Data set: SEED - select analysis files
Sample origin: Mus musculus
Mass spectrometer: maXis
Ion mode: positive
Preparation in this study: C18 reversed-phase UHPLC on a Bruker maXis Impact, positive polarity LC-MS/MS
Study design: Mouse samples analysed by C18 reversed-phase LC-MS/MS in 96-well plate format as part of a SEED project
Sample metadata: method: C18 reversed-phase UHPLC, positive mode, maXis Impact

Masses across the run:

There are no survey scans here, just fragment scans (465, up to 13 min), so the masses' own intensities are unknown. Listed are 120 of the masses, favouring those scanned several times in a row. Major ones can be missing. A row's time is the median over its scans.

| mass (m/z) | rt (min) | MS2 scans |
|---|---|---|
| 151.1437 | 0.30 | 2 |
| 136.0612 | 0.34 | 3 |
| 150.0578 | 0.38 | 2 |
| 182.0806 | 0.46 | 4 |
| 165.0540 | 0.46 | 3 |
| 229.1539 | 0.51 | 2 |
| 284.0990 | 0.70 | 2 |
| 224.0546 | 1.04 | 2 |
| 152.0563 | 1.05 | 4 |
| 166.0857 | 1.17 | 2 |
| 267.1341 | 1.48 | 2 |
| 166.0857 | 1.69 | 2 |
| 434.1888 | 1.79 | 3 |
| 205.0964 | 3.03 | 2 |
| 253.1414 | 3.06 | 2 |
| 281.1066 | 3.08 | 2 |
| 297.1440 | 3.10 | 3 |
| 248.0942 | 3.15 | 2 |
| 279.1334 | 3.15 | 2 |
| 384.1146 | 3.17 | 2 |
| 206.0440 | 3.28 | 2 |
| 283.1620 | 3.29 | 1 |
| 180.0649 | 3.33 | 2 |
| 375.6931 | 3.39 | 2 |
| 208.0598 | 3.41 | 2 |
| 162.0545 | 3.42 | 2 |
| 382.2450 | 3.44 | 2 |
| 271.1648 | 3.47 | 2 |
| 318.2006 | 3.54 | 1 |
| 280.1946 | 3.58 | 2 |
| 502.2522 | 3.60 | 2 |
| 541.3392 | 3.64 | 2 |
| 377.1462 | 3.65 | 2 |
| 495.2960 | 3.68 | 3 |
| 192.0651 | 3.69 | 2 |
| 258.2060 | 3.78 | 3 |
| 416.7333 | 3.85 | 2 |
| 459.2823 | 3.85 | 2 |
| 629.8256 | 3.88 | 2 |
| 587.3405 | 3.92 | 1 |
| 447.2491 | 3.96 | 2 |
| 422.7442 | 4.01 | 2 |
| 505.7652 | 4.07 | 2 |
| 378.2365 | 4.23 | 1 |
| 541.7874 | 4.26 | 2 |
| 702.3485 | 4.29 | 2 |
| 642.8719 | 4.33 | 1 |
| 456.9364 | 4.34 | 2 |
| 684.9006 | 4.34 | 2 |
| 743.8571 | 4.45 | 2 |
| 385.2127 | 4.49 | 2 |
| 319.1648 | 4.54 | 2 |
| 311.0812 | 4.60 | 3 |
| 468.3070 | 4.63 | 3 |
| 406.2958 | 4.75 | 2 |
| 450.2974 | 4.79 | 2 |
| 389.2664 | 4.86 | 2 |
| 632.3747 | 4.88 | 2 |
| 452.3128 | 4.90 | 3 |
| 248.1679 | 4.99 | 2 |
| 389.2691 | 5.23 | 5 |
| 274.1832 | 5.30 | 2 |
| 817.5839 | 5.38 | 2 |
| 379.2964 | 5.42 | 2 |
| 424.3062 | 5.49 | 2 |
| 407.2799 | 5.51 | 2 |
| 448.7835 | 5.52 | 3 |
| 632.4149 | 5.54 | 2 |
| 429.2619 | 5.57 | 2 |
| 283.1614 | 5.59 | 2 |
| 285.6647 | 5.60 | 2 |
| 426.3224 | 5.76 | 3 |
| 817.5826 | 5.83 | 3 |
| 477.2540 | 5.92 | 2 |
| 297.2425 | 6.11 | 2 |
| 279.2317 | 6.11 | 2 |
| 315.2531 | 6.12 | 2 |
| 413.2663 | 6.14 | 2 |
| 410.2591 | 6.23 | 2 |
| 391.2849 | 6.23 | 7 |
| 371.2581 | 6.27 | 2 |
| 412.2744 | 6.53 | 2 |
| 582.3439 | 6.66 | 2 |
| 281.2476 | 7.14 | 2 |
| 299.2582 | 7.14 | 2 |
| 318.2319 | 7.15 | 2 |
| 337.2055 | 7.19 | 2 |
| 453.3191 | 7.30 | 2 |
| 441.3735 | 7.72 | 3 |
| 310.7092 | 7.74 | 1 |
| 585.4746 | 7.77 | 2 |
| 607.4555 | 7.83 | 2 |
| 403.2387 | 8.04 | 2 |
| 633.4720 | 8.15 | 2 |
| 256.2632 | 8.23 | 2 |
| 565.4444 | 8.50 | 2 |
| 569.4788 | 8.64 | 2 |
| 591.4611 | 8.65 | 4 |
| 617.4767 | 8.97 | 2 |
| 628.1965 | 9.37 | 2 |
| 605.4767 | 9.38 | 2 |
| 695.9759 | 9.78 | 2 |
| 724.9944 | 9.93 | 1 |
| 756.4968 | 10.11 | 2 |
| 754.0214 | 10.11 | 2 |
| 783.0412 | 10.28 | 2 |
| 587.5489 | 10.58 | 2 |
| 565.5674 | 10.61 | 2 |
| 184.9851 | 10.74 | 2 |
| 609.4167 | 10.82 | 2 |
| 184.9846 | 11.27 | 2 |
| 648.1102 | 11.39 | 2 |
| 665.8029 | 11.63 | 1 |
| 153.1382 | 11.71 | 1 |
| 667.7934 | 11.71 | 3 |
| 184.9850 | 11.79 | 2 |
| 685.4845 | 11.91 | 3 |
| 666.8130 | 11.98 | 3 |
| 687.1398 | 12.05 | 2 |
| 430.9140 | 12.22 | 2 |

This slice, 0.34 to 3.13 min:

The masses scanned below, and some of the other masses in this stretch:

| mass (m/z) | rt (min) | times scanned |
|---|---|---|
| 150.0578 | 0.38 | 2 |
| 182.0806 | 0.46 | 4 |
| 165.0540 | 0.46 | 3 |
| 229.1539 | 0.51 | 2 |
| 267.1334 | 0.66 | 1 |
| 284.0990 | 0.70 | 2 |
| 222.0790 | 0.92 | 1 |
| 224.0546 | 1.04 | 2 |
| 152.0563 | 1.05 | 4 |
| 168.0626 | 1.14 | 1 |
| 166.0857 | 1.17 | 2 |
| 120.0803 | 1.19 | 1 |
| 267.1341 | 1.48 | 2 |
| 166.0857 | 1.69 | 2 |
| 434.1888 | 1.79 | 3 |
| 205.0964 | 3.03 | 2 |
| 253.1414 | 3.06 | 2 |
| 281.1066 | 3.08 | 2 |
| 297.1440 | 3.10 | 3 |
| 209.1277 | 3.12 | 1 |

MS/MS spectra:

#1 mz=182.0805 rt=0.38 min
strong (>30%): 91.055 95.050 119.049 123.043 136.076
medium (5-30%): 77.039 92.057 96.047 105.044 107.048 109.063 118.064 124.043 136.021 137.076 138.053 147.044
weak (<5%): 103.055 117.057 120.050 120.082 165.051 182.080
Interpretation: Neutral formula C9H11NO3 ([M+H]+); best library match Tyrosine, SMILES NC(Cc1ccc(O)cc1)C(=O)O. Class: Carboxylic acids and derivatives.
Fragment ions:
182.080: C9H12NO3+ (precursor)
147.044: C9H7O2+ (loss of H2O + NH3)
136.076: C8H10NO+ tyrosine immonium
123.043: C7H7O2+ (loss of C2H5NO)
119.049: C8H7O+ (loss of CH5NO2)
107.048: C7H7O+ hydroxybenzyl
95.050: C6H7O+ (*c1ccc(O)cc1)
91.055: C7H7+ benzyl/tropylium
77.039: C6H5+ phenyl

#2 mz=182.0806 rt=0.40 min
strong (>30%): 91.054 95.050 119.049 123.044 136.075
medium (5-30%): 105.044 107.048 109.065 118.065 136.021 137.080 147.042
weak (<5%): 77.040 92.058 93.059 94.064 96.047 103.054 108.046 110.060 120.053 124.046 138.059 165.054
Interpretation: Level 2: Tyrosine | C9H11NO3 | [M+H]+ | NC(Cc1ccc(O)cc1)C(=O)O. Belongs to Organic acids and derivatives > Carboxylic acids and derivatives.
Fragment ions:
165.054: C9H9O3+ (loss of NH3)
136.075: C8H10NO+ tyrosine immonium
123.044: C7H7O2+ (loss of C2H5NO)
119.049: C8H7O+ (loss of CH5NO2)
118.065: C8H8N+ (loss of CH2O2 + H2O)
109.065: C7H9O+ (*Cc1ccc(O)cc1)
103.054: C8H7+ (loss of CH5NO3)
95.050: C6H7O+ (*c1ccc(O)cc1)
91.054: C7H7+ benzyl/tropylium

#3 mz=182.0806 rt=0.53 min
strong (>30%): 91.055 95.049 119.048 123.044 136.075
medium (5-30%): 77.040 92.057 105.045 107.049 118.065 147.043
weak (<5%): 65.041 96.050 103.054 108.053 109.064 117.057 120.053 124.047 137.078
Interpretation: Tyrosine, C9H11NO3, [M+H]+, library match (level 2). SMILES NC(Cc1ccc(O)cc1)C(=O)O. Compound class: Organic acids and derivatives / Carboxylic acids and derivatives.
Fragment ions:
147.043: C9H7O2+ (loss of H2O + NH3)
136.075: C8H10NO+ tyrosine immonium
123.044: C7H7O2+ (loss of C2H5NO)
119.048: C8H7O+ (loss of CH5NO2)
118.065: C8H8N+ (loss of CH2O2 + H2O)
109.064: C7H9O+ (*Cc1ccc(O)cc1)
107.049: C7H7O+ hydroxybenzyl
103.054: C8H7+ (loss of CH5NO3)
95.049: C6H7O+ (*c1ccc(O)cc1)
91.055: C7H7+ benzyl/tropylium

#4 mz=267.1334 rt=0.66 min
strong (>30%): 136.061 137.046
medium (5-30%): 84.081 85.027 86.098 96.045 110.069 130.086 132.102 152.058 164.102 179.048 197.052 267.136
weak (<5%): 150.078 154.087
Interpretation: Fragments with one fitting formula: 132.102 C6H14NO2+, 96.045 C5H6NO+, 85.027 C4H5O2+, 84.081 C5H10N+. No formula scored well. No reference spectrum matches.

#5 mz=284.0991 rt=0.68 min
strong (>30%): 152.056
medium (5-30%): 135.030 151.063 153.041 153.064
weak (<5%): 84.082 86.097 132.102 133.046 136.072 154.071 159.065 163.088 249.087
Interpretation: C10H14N5O5+; most likely C10H13N5O5 as [M+H]+. No structure assigned. Confidence 0.95. Likely class: Purine nucleosides.
Fragment ions:
153.041: C5H5N4O2+
152.056: C5H6N5O+
151.063: C8H9NO2+•
135.030: C5H3N4O+
Ranked candidates for C10H13N5O5 [M+H]+:
Guanosine, Nc1nc2c(ncn2C2OC(CO)C(O)C2O)c(=O)[nH]1, p=0.27
other, p=0.73

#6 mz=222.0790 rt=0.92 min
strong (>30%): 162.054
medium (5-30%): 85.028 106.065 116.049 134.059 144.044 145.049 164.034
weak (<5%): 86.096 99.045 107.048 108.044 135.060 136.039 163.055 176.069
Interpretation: Ion formula probably C8H16NO4S+. The call may need more than this one scan. Some main peaks are unassigned, so the spectrum may be mixed.

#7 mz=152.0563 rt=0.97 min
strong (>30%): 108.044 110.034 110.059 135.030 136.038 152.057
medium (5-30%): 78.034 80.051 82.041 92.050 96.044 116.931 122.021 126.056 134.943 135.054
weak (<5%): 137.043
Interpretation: Composition C5H6N5O+; not identified further. Confidence 1.00.
Fragment ions:
152.057: C5H6N5O+ (precursor)
136.038: C5H4N4O+•
135.030: C5H3N4O+ (loss of NH3)
110.059: C4H6N4+•
110.034: C4H4N3O+ (loss of CH2N2)
108.044: C4H4N4+•
82.041: C3H4N3+ (loss of C2H2N2O)

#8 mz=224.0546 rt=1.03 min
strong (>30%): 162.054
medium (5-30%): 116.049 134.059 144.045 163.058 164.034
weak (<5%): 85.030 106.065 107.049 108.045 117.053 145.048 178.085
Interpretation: C10H10NO5+; most likely C10H9NO5 as [M+H]+. No structure assigned. Confidence 0.88.
Fragment ions:
164.034: C8H6NO3+ (loss of C2H4O2)
162.054: C9H8NO2+ (loss of CH2O3)
144.045: C9H6NO+ (loss of CH4O4)
134.059: C8H8NO+ (loss of C2H2O4)
116.049: C8H6N+
Ranked candidates for C10H9NO5 [M+H]+:
2,3-dihydro-3,5-dihydroxy-2-oxo-3-indoleacetic acid, O=C(O)CC1(O)C(=O)Nc2ccc(O)cc21, p=0.45
other, p=0.55

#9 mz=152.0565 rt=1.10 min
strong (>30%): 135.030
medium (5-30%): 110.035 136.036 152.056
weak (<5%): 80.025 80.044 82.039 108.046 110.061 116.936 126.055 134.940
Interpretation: Composition C5H6N5O+; not identified further. Confidence 1.00.
Fragment ions:
152.056: C5H6N5O+ (precursor)
135.030: C5H3N4O+ (loss of NH3)
110.035: C4H4N3O+ (loss of CH2N2)
82.039: C3H4N3+ (loss of C2H2N2O)
80.025: C3H2N3+ (loss of C2H4N2O)

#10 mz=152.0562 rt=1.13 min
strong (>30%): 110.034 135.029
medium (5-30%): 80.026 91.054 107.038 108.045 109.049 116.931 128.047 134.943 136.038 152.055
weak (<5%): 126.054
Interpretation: Composition C5H6N5O+; not identified further. Confidence 1.00. Likely class: Imidazopyrimidines.
Fragment ions:
152.055: C5H6N5O+ (precursor)
136.038: C5H4N4O+•
135.029: C5H3N4O+ (loss of NH3)
110.034: C4H4N3O+ (loss of CH2N2)

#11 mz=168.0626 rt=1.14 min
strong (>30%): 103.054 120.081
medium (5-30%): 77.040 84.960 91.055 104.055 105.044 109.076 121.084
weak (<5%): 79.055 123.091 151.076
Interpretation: No formula scored well. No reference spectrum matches.

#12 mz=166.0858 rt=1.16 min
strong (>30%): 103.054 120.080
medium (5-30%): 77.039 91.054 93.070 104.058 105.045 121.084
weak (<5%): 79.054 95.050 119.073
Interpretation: C9H11NO2, seen as [M+H]+. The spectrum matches Phenylalanine, NC(Cc1ccccc1)C(=O)O (MSI level 2). Belongs to Carboxylic acids and derivatives.
Fragment ions:
120.080: C8H10N+ phenylalanine immonium
103.054: C8H7+ (loss of CH5NO2)
95.050: C6H7O+ (loss of C3H5NO)
93.070: C7H9+ (*Cc1ccccc1)
91.054: C7H7+ benzyl/tropylium
79.054: C6H7+ (*c1ccccc1)

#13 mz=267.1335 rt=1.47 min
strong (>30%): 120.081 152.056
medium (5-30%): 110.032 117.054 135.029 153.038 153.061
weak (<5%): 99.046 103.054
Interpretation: Fragments with one fitting formula: 120.081 C8H10N+, 117.054 C5H9O3+. No formula scored well. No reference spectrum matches.

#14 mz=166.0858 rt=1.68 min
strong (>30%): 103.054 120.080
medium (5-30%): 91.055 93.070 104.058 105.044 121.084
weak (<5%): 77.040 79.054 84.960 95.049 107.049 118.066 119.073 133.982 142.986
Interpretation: Neutral formula C9H11NO2 ([M+H]+); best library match Phenylalanine, SMILES NC(Cc1ccccc1)C(=O)O. Class: Organic acids and derivatives > Carboxylic acids and derivatives.
Fragment ions:
120.080: C8H10N+ phenylalanine immonium
103.054: C8H7+ (loss of CH5NO2)
95.049: C6H7O+ (loss of C3H5NO)
93.070: C7H9+ (*Cc1ccccc1)
91.055: C7H7+ benzyl/tropylium
79.054: C6H7+ (*c1ccccc1)

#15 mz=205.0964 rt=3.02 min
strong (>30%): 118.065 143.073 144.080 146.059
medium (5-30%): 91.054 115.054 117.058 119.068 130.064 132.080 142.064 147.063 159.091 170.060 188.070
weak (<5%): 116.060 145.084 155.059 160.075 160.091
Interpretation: C11H12N2O2, seen as [M+H]+. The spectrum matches Tryptophan, NC(Cc1c[nH]c2ccccc12)C(=O)O (MSI level 2). (Indoles and derivatives).
Fragment ions:
188.070: C11H10NO2+ (loss of NH3)
170.060: C11H8NO+ (loss of H2O + NH3)
159.091: C10H11N2+ tryptophan immonium
146.059: C9H8NO+ (loss of C2H5NO)
144.080: C10H10N+ (loss of CH3NO2)
143.073: C10H9N+•
142.064: C10H8N+ (loss of CH5NO2)
132.080: C9H10N+ (*Cc1c[nH]c2ccccc12)
130.064: C9H8N+ indolylmethyl (quinolinium)
118.065: C8H8N+ (*c1c[nH]c2ccccc12)
117.058: C8H7N+•
115.054: C9H7+ (loss of C2H6N2O2)
91.054: C7H7+

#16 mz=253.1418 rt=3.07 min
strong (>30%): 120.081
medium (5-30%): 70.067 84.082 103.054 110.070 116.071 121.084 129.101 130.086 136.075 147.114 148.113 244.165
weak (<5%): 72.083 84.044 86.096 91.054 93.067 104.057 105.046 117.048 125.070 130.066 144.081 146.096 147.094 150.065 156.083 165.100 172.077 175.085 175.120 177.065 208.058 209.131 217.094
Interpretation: Fragments with one fitting formula: 148.113 C10H14N+, 120.081 C8H10N+, 116.071 C5H10NO2+, 103.054 C8H7+, 84.082 C5H10N+. No formula scored well. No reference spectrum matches.

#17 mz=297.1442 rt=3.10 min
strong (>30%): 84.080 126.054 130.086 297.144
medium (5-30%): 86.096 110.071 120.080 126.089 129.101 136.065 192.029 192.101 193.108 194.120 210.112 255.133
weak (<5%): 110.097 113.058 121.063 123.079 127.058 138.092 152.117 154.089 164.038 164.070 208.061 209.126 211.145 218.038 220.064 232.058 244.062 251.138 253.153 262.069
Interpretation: C14H21N2O5+; most likely C14H20N2O5 as [M+H]+. No structure assigned. Confidence 0.95. Likely class: Carboxylic acids and derivatives.
Fragment ions:
297.144: C14H21N2O5+ (precursor)
255.133: C12H19N2O4+ (loss of C2H2O)
253.153: C13H21N2O3+ (loss of CO2)
251.138: C13H19N2O3+ (loss of CH2O2)
210.112: C11H16NO3+ (loss of C3H5NO2)
193.108: C8H17O5+
192.101: C11H14NO2+
164.070: C9H10NO2+
130.086: C6H12NO2+
129.101: C6H13N2O+
126.054: C6H8NO2+
120.080: C8H10N+
110.097: C7H12N+
86.096: C5H12N+
84.080: C5H10N+
Ranked candidates for C14H20N2O5 [M+H]+:
CC(=O)NC(CCCCn1cc(O)c(=O)cc1C)C(=O)O (in silico), p=0.09
CC(=O)NC(CCCCn1ccc(=O)c(O)c1C)C(=O)O (in silico), p=0.05
other, p=0.86

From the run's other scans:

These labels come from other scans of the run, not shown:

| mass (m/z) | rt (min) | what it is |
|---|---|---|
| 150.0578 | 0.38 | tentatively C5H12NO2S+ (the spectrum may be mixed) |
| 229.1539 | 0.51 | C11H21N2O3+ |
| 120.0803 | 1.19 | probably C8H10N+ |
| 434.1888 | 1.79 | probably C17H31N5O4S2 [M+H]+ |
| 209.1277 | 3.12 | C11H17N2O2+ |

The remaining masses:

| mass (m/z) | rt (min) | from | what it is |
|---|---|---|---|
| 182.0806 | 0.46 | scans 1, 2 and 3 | putatively Tyrosine, C9H11NO3 [M+H]+ |
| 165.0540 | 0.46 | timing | probably [M+H-NH3]+ of the molecule that gives 182.0806 (putatively Tyrosine) |
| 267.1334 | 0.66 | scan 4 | unknown |
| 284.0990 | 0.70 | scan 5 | probably C10H13N5O5 [M+H]+ |
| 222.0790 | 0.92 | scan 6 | tentatively C8H16NO4S+ (the spectrum may be mixed) |
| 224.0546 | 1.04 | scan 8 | probably C10H9NO5 [M+H]+ |
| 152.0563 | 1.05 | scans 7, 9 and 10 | C5H6N5O+ |
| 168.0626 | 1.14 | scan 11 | unknown |
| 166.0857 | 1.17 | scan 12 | putatively Phenylalanine, C9H11NO2 [M+H]+ |
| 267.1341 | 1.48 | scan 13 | unknown |
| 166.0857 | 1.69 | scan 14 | putatively Phenylalanine, C9H11NO2 [M+H]+ |
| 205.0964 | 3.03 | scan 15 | putatively Tryptophan, C11H12N2O2 [M+H]+ |
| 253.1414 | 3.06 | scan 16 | unknown |
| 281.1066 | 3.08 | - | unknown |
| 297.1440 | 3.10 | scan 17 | probably C14H20N2O5 [M+H]+ |

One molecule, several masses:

- At 0.46 min, 2 masses probably come from one molecule, putatively Tyrosine (C9H11NO3): 182.0806 [M+H]+ and 165.0540 [M+H-NH3]+.